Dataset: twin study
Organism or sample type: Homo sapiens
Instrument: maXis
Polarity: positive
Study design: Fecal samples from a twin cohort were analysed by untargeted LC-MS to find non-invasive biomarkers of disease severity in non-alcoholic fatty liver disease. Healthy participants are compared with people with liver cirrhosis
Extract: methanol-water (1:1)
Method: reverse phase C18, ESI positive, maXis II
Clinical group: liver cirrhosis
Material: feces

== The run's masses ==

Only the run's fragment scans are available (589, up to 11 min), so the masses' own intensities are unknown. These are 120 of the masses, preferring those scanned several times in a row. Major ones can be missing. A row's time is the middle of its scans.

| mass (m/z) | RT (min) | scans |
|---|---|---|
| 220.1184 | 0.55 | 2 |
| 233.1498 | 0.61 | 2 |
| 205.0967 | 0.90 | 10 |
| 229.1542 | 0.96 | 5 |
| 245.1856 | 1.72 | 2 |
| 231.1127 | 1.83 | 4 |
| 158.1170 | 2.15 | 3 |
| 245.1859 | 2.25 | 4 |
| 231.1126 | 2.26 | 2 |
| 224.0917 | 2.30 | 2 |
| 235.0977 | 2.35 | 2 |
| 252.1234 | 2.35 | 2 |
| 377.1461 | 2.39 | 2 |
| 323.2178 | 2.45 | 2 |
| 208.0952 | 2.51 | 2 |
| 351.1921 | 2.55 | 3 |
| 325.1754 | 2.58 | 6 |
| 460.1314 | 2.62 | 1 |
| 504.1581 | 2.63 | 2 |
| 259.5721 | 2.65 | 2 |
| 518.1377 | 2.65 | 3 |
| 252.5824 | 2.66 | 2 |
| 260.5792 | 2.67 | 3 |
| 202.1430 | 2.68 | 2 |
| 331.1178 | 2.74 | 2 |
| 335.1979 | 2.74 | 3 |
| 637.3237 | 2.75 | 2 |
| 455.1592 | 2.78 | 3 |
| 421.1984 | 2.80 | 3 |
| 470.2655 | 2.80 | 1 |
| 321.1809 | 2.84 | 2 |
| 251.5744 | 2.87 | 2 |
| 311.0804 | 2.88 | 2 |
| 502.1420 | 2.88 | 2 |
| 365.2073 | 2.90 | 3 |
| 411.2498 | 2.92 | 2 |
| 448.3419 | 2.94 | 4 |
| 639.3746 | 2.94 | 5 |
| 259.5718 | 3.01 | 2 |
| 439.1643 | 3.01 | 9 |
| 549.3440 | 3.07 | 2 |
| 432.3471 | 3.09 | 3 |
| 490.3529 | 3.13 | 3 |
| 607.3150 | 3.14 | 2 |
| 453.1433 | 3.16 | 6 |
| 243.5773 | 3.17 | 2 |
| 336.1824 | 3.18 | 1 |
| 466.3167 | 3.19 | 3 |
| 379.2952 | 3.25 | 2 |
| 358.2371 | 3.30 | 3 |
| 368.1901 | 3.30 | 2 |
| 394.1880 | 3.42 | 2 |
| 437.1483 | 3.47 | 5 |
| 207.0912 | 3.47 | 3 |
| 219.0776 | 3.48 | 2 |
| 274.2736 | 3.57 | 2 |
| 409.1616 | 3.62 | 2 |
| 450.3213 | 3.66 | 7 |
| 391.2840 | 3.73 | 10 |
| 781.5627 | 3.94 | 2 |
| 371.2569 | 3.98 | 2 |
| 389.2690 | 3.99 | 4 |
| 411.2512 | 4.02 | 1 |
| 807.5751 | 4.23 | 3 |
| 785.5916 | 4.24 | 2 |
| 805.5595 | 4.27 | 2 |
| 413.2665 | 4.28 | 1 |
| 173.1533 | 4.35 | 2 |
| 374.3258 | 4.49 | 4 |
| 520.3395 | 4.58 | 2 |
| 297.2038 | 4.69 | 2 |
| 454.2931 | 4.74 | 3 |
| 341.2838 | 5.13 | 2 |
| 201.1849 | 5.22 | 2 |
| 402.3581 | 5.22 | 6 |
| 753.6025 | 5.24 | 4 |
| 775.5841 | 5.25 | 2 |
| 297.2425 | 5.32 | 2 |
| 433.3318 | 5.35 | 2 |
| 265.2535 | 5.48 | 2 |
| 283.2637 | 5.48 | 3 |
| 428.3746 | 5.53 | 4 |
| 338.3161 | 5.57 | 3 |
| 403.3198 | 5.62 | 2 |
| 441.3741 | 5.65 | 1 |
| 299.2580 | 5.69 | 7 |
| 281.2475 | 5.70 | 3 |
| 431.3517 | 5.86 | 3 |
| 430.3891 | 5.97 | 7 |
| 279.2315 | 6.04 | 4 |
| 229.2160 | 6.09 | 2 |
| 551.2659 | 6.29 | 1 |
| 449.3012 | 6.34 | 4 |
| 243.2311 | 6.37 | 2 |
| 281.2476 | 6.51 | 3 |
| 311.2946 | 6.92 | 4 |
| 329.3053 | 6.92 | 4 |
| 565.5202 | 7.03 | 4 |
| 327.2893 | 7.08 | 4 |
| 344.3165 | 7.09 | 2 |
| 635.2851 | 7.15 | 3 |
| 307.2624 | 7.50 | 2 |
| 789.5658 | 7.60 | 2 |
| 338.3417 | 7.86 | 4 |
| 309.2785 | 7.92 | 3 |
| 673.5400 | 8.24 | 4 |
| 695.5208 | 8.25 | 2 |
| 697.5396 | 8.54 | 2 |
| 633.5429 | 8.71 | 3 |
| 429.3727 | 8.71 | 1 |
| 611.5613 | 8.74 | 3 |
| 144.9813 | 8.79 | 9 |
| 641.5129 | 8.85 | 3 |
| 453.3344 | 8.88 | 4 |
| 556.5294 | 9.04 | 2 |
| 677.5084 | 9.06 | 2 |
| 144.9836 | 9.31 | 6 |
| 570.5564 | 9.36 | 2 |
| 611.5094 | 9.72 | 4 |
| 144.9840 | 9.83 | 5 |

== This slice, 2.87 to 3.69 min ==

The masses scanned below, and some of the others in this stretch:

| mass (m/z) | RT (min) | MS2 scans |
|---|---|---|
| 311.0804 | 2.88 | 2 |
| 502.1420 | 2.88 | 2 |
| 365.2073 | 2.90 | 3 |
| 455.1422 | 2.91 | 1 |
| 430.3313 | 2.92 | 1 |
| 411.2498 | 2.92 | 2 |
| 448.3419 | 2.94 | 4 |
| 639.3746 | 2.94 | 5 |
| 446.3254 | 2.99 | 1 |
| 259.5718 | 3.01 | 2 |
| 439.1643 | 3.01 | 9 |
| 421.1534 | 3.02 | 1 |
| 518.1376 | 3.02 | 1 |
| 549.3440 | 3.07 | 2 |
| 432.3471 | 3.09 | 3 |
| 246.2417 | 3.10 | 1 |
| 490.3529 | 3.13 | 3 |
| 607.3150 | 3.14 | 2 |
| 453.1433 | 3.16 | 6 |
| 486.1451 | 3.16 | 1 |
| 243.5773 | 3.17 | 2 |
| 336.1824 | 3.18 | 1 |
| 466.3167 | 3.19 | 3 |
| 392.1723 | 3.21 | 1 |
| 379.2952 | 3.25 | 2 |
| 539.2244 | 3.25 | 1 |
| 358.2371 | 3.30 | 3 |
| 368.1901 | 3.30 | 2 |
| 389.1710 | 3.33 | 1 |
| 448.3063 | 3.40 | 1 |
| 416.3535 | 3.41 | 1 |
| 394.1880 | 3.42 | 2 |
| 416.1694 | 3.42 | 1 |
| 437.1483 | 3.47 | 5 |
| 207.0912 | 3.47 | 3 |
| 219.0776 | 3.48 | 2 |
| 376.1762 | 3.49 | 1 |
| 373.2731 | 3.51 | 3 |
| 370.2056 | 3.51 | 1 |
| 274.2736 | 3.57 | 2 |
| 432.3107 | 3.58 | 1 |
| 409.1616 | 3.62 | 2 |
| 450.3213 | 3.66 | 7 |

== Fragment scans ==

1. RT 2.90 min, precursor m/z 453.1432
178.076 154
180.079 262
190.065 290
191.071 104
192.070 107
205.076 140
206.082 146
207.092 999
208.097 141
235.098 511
Ion C22H22ClN6O3+, likely [M+H]+ of C22H21ClN6O3; structure open. (p = 0.76).
Peak assignments: 180.079: C13H10N+; 190.065: C14H8N+; 192.070: C12H13Cl+•

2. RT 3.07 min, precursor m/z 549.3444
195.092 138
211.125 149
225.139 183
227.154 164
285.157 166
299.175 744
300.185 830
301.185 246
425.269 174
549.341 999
Ion C32H45N4O4+, likely [M+H]+ of C32H44N4O4; structure open. (p = 0.85). Class: Tetrapyrroles and derivatives. A better scan would help confirm this.
Peak assignments: 195.092: C13H11N2+; 225.139: C15H17N2+; 227.154: C15H19N2+; 299.175: C18H23N2O2+; 300.185: C23H24+•; 301.185: C13H25N4O4+; 549.341: C32H45N4O4+ precursor

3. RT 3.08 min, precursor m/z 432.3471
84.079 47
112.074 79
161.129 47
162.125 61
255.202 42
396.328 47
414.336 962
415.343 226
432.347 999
[M+H]+ of C27H45NO3; a weak lead is CC1CNC2C(C)C3C(CC4C5CCC6CC(O)CCC6(C)C5CCC43C)OC2(O)C1 or something close to it. (p = 0.50). Class: Steroids and steroid derivatives.
Peak assignments: 414.336: C27H44NO2+ loss of H2O; 415.343: C27H45NO2+•; 432.347: C27H46NO3+ precursor
Structure candidates for C27H45NO3 [M+H]+, most likely first: CC1CNC2C(C)C3C(CC4C5CCC6CC(O)CCC6(C)C5CCC43C)OC2(O)C1: 35%; CC1CNC2(CC1O)OC1CC3C4CCC5CC(O)CCC5(C)C4CCC3(C)C1C2C: 6%; Peimine, CC1CCC2N(C1)CC1C3CC4C(CC(O)C5CC(O)CCC54C)C3CCC1C2(C)O: 3%; other: 56%

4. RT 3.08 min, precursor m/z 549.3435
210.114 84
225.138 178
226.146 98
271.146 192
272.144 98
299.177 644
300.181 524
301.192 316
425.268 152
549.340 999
Ion C32H45N4O4+, likely [M+H]+ of C32H44N4O4; structure open. (p = 0.88). Class: Tetrapyrroles and derivatives. A better scan would help confirm this.
Peak assignments: 210.114: C14H14N2+•; 225.138: C15H17N2+; 226.146: C15H18N2+•; 271.146: C21H19+; 272.144: C20H18N+; 299.177: C23H23+; 300.181: C18H24N2O2+•; 301.192: C18H25N2O2+; 425.268: C27H37O4+; 549.340: C32H45N4O4+ precursor

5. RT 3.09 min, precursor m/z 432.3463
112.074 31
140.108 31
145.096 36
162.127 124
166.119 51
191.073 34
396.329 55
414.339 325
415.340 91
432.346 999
Ion formula probably C27H46NO3+. A better scan would help confirm this.

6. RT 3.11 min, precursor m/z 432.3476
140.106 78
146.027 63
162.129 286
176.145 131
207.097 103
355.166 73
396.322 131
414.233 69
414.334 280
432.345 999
Ion formula probably C27H46NO3+.

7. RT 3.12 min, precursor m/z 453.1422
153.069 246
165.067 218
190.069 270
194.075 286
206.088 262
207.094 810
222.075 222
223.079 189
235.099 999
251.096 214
Ion formula probably C22H22ClN6O3+. (p = 0.52).
Peak assignments: 153.069: C12H9+; 165.067: C7H14ClO2+; 207.094: C13H16Cl+; 235.099: C13H16ClN2+

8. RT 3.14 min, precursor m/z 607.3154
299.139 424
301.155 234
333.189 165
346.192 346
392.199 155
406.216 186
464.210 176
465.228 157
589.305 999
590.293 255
Ion formula probably C33H43N4O7+. A better scan would help confirm this. (p = 0.72).
Peak assignments: 299.139: C17H19N2O3+; 333.189: C16H29O7+; 392.199: C25H28O4+•; 464.210: C30H28N2O3+•

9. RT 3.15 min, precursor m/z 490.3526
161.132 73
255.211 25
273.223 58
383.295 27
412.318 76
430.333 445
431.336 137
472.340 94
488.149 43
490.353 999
Ion formula C29H48NO5+; adduct and structure open. A better scan would help confirm this.

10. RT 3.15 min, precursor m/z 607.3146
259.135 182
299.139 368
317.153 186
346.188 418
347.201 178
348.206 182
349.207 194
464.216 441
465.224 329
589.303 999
Ion formula probably C33H43N4O7+. A better scan would help confirm this. (p = 0.81).
Peak assignments: 259.135: C19H17N+•; 299.139: C17H19N2O3+; 317.153: C22H21O2+; 346.188: C19H26N2O4+•; 347.201: C24H27O2+; 348.206: C22H26N3O+; 349.207: C14H29N4O6+; 464.216: C26H30N3O5+; 465.224: C28H33O6+; 589.303: C33H41N4O6+ loss of H2O

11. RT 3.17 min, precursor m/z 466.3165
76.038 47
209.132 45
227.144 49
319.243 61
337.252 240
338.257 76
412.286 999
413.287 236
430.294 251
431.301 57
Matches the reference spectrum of glycocholic acid. Formula C26H43NO6, ion [M+H]+, structure C(NC(=O)CCC(C)C1CCC2C3C(O)CC4CC(O)CCC4(C)C3CC(O)C12C)C(=O)O. Isomers are not excluded. Belongs to Steroids and steroid derivatives.
Peak assignments: 209.132: C16H17+; 337.252: C24H33O+; 430.294: C26H40NO4+ loss of 2 H2O

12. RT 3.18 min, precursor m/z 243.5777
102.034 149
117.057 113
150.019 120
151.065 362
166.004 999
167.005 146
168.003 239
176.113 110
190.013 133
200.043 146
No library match. Formula: undetermined.

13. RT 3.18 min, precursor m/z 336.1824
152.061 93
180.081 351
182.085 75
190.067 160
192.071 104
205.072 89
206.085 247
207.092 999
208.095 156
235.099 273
Ion formula C19H22N5O+; adduct and structure open. A better scan would help confirm this.

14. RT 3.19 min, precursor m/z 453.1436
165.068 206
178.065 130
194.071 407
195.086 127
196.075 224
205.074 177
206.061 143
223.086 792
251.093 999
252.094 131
Ion C22H22ClN6O3+, likely [M+H]+ of C22H21ClN6O3; structure open. (p = 0.92). Class: Benzene and substituted derivatives.
Peak assignments: 165.068: C7H14ClO2+; 178.065: C13H8N+; 195.086: C8H11N4O2+; 196.075: C13H10NO+; 205.074: C8H14ClN2O2+; 206.061: C11H11ClN2+•; 223.086: C14H11N2O+
Structure candidates for C22H21ClN6O3 [M+H]+, most likely first: CCCCc1nc(Cl)c(C(=O)O)n1Cc1ccc(-c2ccccc2-c2nn[nH]n2)c(O)c1 (in silico): 9%; CCCCc1nc(Cl)c(C(=O)O)n1Cc1ccc(-c2ccc(O)cc2-c2nn[nH]n2)cc1: 8%; CCCCc1nc(Cl)c(C(=O)O)n1Cc1ccc(-c2cc(O)ccc2-c2nn[nH]n2)cc1 (in silico): 4%; other: 79%

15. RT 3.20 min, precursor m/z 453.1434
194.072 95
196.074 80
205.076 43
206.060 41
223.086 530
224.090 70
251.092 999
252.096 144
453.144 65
Ion C22H22ClN6O3+, likely [M+H]+ of C22H21ClN6O3; structure open. (p = 0.94). Class: Benzene and substituted derivatives.
Peak assignments: 194.072: C11H13ClN+; 206.060: C14H8NO+; 223.086: C14H11N2O+; 453.144: C22H22ClN6O3+ precursor
Structure candidates for C22H21ClN6O3 [M+H]+, most likely first: CCCCc1nc(Cl)c(C(=O)O)n1Cc1ccc(-c2ccccc2-c2nn[nH]n2)c(O)c1 (in silico): 9%; CCCCc1nc(Cl)c(C(=O)O)n1Cc1ccc(-c2ccc(O)cc2-c2nn[nH]n2)cc1: 8%; CCCCc1nc(Cl)c(C(=O)O)n1Cc1ccc(-c2cc(O)ccc2-c2nn[nH]n2)cc1 (in silico): 4%; other: 79%

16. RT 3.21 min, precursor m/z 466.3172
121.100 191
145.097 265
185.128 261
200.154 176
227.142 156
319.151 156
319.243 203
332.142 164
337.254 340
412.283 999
Ion formula C26H44NO6+; adduct and structure open.

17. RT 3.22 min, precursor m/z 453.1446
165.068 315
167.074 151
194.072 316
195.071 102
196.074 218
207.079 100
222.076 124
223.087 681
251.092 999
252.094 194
Ion C22H22ClN6O3+, likely [M+H]+ of C22H21ClN6O3; structure open. (p = 0.88). Class: Benzene and substituted derivatives.
Peak assignments: 165.068: C13H9+; 207.079: C15H11O+
Structure candidates for C22H21ClN6O3 [M+H]+, most likely first: CCCCc1nc(Cl)c(C(=O)O)n1Cc1ccc(-c2ccccc2-c2nn[nH]n2)c(O)c1 (in silico): 9%; CCCCc1nc(Cl)c(C(=O)O)n1Cc1ccc(-c2ccc(O)cc2-c2nn[nH]n2)cc1: 8%; CCCCc1nc(Cl)c(C(=O)O)n1Cc1ccc(-c2cc(O)ccc2-c2nn[nH]n2)cc1 (in silico): 4%; other: 79%

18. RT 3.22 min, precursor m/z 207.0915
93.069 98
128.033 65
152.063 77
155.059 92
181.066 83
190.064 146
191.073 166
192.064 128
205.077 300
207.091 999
Ion formula probably C14H11N2+. Possibly formed in the source.

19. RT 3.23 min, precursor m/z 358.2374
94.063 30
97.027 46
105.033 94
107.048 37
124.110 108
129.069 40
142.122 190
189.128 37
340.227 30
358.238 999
[M+H]+, C22H31NO3, C(=O)(OCC#CCN(CC)CC)C(O)(c1ccccc1)C1CCCCC1, oxybutynin [level 2] Isomers are not excluded. Class: Benzene and substituted derivatives.
Peak assignments: 105.033: C7H5O+; 107.048: C7H7O+; 129.069: C10H9+; 142.122: C8H16NO+; 189.128: C13H17O+; 340.227: C22H30NO2+ loss of H2O; 358.238: C22H32NO3+ precursor

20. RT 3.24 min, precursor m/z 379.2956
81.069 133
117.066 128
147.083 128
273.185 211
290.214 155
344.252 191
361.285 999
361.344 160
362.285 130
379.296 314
Ion formula probably C22H39N2O3+. (p = 0.57).
Peak assignments: 81.069: C6H9+; 117.066: C4H9N2O2+; 361.285: C22H37N2O2+ loss of H2O; 379.296: C22H39N2O3+ precursor

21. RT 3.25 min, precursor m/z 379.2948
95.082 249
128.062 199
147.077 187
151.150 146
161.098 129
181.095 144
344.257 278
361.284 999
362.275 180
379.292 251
Ion formula probably C22H39N2O3+. (p = 0.80).
Peak assignments: 128.062: C10H8+•; 147.077: C5H11N2O3+; 344.257: C22H34NO2+ loss of H2O + NH3; 361.284: C22H37N2O2+ loss of H2O; 379.292: C22H39N2O3+ precursor

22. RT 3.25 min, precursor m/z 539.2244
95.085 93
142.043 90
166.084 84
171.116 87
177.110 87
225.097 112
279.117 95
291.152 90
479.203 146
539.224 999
Ion formula C28H36NaO9+; adduct and structure open. This ion alone may not settle the call.

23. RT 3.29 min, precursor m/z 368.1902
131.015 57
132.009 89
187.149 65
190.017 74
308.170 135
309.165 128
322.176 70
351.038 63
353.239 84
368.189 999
Ion formula probably C19H30NO4S+. A better scan would help confirm this.

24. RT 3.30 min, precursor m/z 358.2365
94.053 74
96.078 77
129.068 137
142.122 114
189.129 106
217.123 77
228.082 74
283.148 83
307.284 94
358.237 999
Ion formula probably C22H32NO3+.

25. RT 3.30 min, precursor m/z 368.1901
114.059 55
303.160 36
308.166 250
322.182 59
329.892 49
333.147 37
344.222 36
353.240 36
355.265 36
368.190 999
Ion formula probably C19H30NO4S+. A better scan would help confirm this.

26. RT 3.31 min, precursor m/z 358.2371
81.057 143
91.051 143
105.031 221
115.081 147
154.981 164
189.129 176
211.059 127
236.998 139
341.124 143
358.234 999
Ion formula probably C22H32NO3+. Much of the strong signal is not assigned to this ion.

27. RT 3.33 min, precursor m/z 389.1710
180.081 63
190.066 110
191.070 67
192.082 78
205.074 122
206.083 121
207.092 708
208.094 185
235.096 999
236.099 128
Ion C21H21N6O2+, likely [M+H]+ of C21H20N6O2; structure open. (p = 0.78).
Peak assignments: 180.081: C13H10N+; 206.083: C14H10N2+•; 207.092: C14H11N2+; 235.096: C14H11N4+
Structure candidates for C21H20N6O2 [M+H]+, most likely first: CCCc1cc(=O)[nH]c(=O)n1Cc1ccc(-c2ccccc2-c2nn[nH]n2)cc1: 21%; CCCc1nc(C(=O)O)cn1Cc1ccc(-c2ccccc2-c2nn[nH]n2)cc1: 14%; CCCc1ncc(C(=O)O)n1Cc1ccc(-c2ccccc2-c2nn[nH]n2)cc1: 9%; CCCOC(=O)c1cncn1Cc1ccc(-c2ccccc2-c2nn[nH]n2)cc1: 4%; other: 52%

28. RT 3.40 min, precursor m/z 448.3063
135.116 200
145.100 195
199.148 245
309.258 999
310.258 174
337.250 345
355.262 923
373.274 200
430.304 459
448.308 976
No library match. Formula: undetermined. Losses from the precursor: C2H5NO2 to 373.274. Fragments with one fitting formula: 135.116 C10H15+.

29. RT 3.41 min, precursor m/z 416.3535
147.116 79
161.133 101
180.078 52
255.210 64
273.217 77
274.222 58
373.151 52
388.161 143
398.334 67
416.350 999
Ion formula probably C27H46NO2+.

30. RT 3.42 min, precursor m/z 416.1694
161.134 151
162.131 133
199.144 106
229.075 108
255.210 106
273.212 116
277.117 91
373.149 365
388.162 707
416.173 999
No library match. Formula: undetermined.

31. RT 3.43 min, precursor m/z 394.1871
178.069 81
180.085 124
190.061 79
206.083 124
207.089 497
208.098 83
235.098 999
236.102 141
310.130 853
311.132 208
Ion C21H24N5O3+, likely [M+H]+ of C21H23N5O3; structure open. (p = 0.95).
Peak assignments: 206.083: C14H10N2+•; 207.089: C11H13NO3+•; 310.130: C16H16N5O2+ loss of C5H8O
Structure candidates for C21H23N5O3 [M+H]+, most likely first: CCCCC(=O)N(CC(=O)O)Cc1ccc(-c2ccccc2-c2nn[nH]n2)cc1: 49%; CCCCC(=O)OCC(=O)NCc1ccc(-c2ccccc2-c2nn[nH]n2)cc1: 4%; other: 47%

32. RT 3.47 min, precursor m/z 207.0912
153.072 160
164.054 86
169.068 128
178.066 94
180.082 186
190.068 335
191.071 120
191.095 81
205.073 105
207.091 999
Ion formula probably C14H11N2+. A better scan would help confirm this.

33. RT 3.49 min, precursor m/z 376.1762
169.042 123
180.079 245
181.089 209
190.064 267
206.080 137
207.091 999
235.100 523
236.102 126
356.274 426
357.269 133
Ion formula C21H22N5O2+; adduct and structure open. This ion alone may not settle the call. (p = 0.94).
Peak assignments: 180.079: C13H10N+; 181.089: C13H11N+•; 190.064: C14H8N+; 206.080: C9H10N4O2+•; 207.091: C14H11N2+

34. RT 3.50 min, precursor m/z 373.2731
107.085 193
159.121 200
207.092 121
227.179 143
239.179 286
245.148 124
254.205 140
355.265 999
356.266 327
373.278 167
Ion formula C24H37O3+; adduct and structure open.

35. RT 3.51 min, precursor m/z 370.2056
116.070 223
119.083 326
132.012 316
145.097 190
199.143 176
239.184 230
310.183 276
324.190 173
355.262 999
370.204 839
Ion formula probably C19H32NO4S+. A better scan would help confirm this.

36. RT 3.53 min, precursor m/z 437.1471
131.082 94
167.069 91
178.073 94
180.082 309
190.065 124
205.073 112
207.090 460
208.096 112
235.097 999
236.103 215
Likely Losartan carboxylic acid, CCCCc1nc(Cl)c(C(=O)O)n1Cc1ccc(-c2ccccc2-c2nn[nH]n2)cc1 (C22H21ClN6O2, [M+H]+). (p = 0.82).
Peak assignments: 131.082: C5H11N2O2+; 167.069: C4H12ClN4O+; 178.073: C6H13ClN3O+; 190.065: C14H8N+; 205.073: C8H14ClN2O2+; 235.097: C14H11N4+
Structure candidates for C22H21ClN6O2 [M+H]+, most likely first: Losartan carboxylic acid, CCCCc1nc(Cl)c(C(=O)O)n1Cc1ccc(-c2ccccc2-c2nn[nH]n2)cc1: 82%; other: 18%

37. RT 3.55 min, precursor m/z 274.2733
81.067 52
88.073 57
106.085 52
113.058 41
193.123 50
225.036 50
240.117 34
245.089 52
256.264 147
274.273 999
Ion formula probably C16H36NO2+. A better scan would help confirm this.

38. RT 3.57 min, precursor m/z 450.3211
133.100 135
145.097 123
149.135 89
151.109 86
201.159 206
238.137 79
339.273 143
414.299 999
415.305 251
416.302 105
Likely Glycoursodeoxycholic acid, CC(CCC(=O)NCC(=O)O)C1CCC2C3C(O)CC4CC(O)CCC4(C)C3CCC12C (C26H43NO5, [M+H]+). (p = 0.78). Class: Steroids and steroid derivatives. A better scan would help confirm this.
Peak assignments: 133.100: C10H13+; 414.299: C26H40NO3+ loss of 2 H2O
Structure candidates for C26H43NO5 [M+H]+, most likely first: Glycoursodeoxycholic acid, CC(CCC(=O)NCC(=O)O)C1CCC2C3C(O)CC4CC(O)CCC4(C)C3CCC12C: 78%; glycodeoxycholic acid, CC(CCC(=O)NCC(=O)O)C1CCC2C3CCC4CC(O)CCC4(C)C3CC(O)C12C: 3%; other: 19%

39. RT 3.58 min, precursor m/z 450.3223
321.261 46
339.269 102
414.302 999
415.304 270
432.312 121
Ion formula C26H44NO5+; adduct and structure open. A better scan would help confirm this.

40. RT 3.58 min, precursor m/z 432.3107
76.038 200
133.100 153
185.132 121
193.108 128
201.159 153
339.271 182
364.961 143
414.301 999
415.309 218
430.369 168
Appears at about the same time as scan 38, and together they fit one molecule, C26H43NO5, as [M+H]+ there and [M+H-H2O]+ here. The ion is then C26H42NO4+.
Peak assignments: 76.038: C2H6NO2+; 133.100: C10H13+; 185.132: C14H17+; 414.301: C26H40NO3+ loss of H2O; 415.309: C26H41NO3+•

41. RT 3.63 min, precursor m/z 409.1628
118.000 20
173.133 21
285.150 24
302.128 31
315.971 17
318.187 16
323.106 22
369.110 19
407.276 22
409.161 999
Ion formula probably C22H26NaO6+. This ion alone may not settle the call.

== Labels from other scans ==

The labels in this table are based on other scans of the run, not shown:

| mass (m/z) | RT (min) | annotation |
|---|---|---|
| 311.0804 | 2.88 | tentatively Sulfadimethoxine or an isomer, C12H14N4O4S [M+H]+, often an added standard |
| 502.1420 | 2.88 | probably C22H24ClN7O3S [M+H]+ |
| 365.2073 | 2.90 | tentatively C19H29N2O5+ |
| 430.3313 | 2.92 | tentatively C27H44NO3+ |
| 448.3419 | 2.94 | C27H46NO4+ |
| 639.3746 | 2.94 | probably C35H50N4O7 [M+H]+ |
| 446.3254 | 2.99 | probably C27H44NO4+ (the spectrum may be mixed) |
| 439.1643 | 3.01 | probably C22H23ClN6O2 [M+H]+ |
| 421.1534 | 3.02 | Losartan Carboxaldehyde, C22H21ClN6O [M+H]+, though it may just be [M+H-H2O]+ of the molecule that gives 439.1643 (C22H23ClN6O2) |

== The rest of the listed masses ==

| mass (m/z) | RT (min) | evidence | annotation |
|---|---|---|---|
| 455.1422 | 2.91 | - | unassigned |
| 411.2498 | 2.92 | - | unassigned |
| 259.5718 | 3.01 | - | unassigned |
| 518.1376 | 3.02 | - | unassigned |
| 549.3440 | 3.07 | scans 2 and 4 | probably C32H44N4O4 [M+H]+ |
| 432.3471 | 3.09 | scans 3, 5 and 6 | tentatively CC1CNC2C(C)C3C(CC4C5CCC6CC(O)CCC6(C)C5CCC43C)OC2(O)C1 or an isomer, C27H45NO3 [M+H]+ |
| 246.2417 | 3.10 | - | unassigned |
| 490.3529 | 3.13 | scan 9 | probably C29H48NO5+ |
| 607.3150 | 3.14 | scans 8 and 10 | tentatively C33H43N4O7+ |
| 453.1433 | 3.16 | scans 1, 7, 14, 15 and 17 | probably C22H21ClN6O3 [M+H]+ |
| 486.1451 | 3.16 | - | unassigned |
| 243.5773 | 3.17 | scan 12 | unassigned |
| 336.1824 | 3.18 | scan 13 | probably C19H22N5O+ |
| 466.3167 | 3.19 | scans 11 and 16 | putatively glycocholic acid, C26H43NO6 [M+H]+ |
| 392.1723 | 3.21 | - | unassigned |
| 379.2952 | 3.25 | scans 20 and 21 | tentatively C22H39N2O3+ |
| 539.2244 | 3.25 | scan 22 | probably C28H36NaO9+ |
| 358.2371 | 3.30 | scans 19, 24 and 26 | putatively oxybutynin, C22H31NO3 [M+H]+ |
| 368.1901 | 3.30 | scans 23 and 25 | tentatively C19H30NO4S+ |
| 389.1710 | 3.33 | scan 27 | probably C21H20N6O2 [M+H]+ |
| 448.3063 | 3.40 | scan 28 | unassigned |
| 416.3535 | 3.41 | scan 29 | tentatively C27H46NO2+ |
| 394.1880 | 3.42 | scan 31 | probably C21H23N5O3 [M+H]+ |
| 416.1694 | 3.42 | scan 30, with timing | probably [M+Na]+ of the molecule that gives 394.1880 (C21H23N5O3) |
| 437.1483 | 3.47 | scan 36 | likely Losartan carboxylic acid, C22H21ClN6O2 [M+H]+ |
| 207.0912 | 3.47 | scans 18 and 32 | tentatively C14H11N2+ |
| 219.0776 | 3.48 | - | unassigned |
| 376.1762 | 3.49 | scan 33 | probably C21H22N5O2+ |
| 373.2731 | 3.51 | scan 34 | probably C24H37O3+ |
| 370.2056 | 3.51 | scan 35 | tentatively C19H32NO4S+ |
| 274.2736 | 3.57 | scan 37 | tentatively C16H36NO2+ |
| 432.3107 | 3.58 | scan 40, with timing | probably [M+H-H2O]+ of the molecule that gives 450.3213 (likely Glycoursodeoxycholic acid) |
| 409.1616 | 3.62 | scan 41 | tentatively C22H26NaO6+ |
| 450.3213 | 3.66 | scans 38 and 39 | likely Glycoursodeoxycholic acid, C26H43NO5 [M+H]+ |

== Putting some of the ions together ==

- At 3.42 min, 2 masses probably come from one molecule, C21H23N5O3: 394.1880 [M+H]+ and 416.1694 [M+Na]+.
- At 3.66 min, 2 masses probably come from one molecule, likely Glycoursodeoxycholic acid (C26H43NO5): 450.3213 [M+H]+ and 432.3107 [M+H-H2O]+.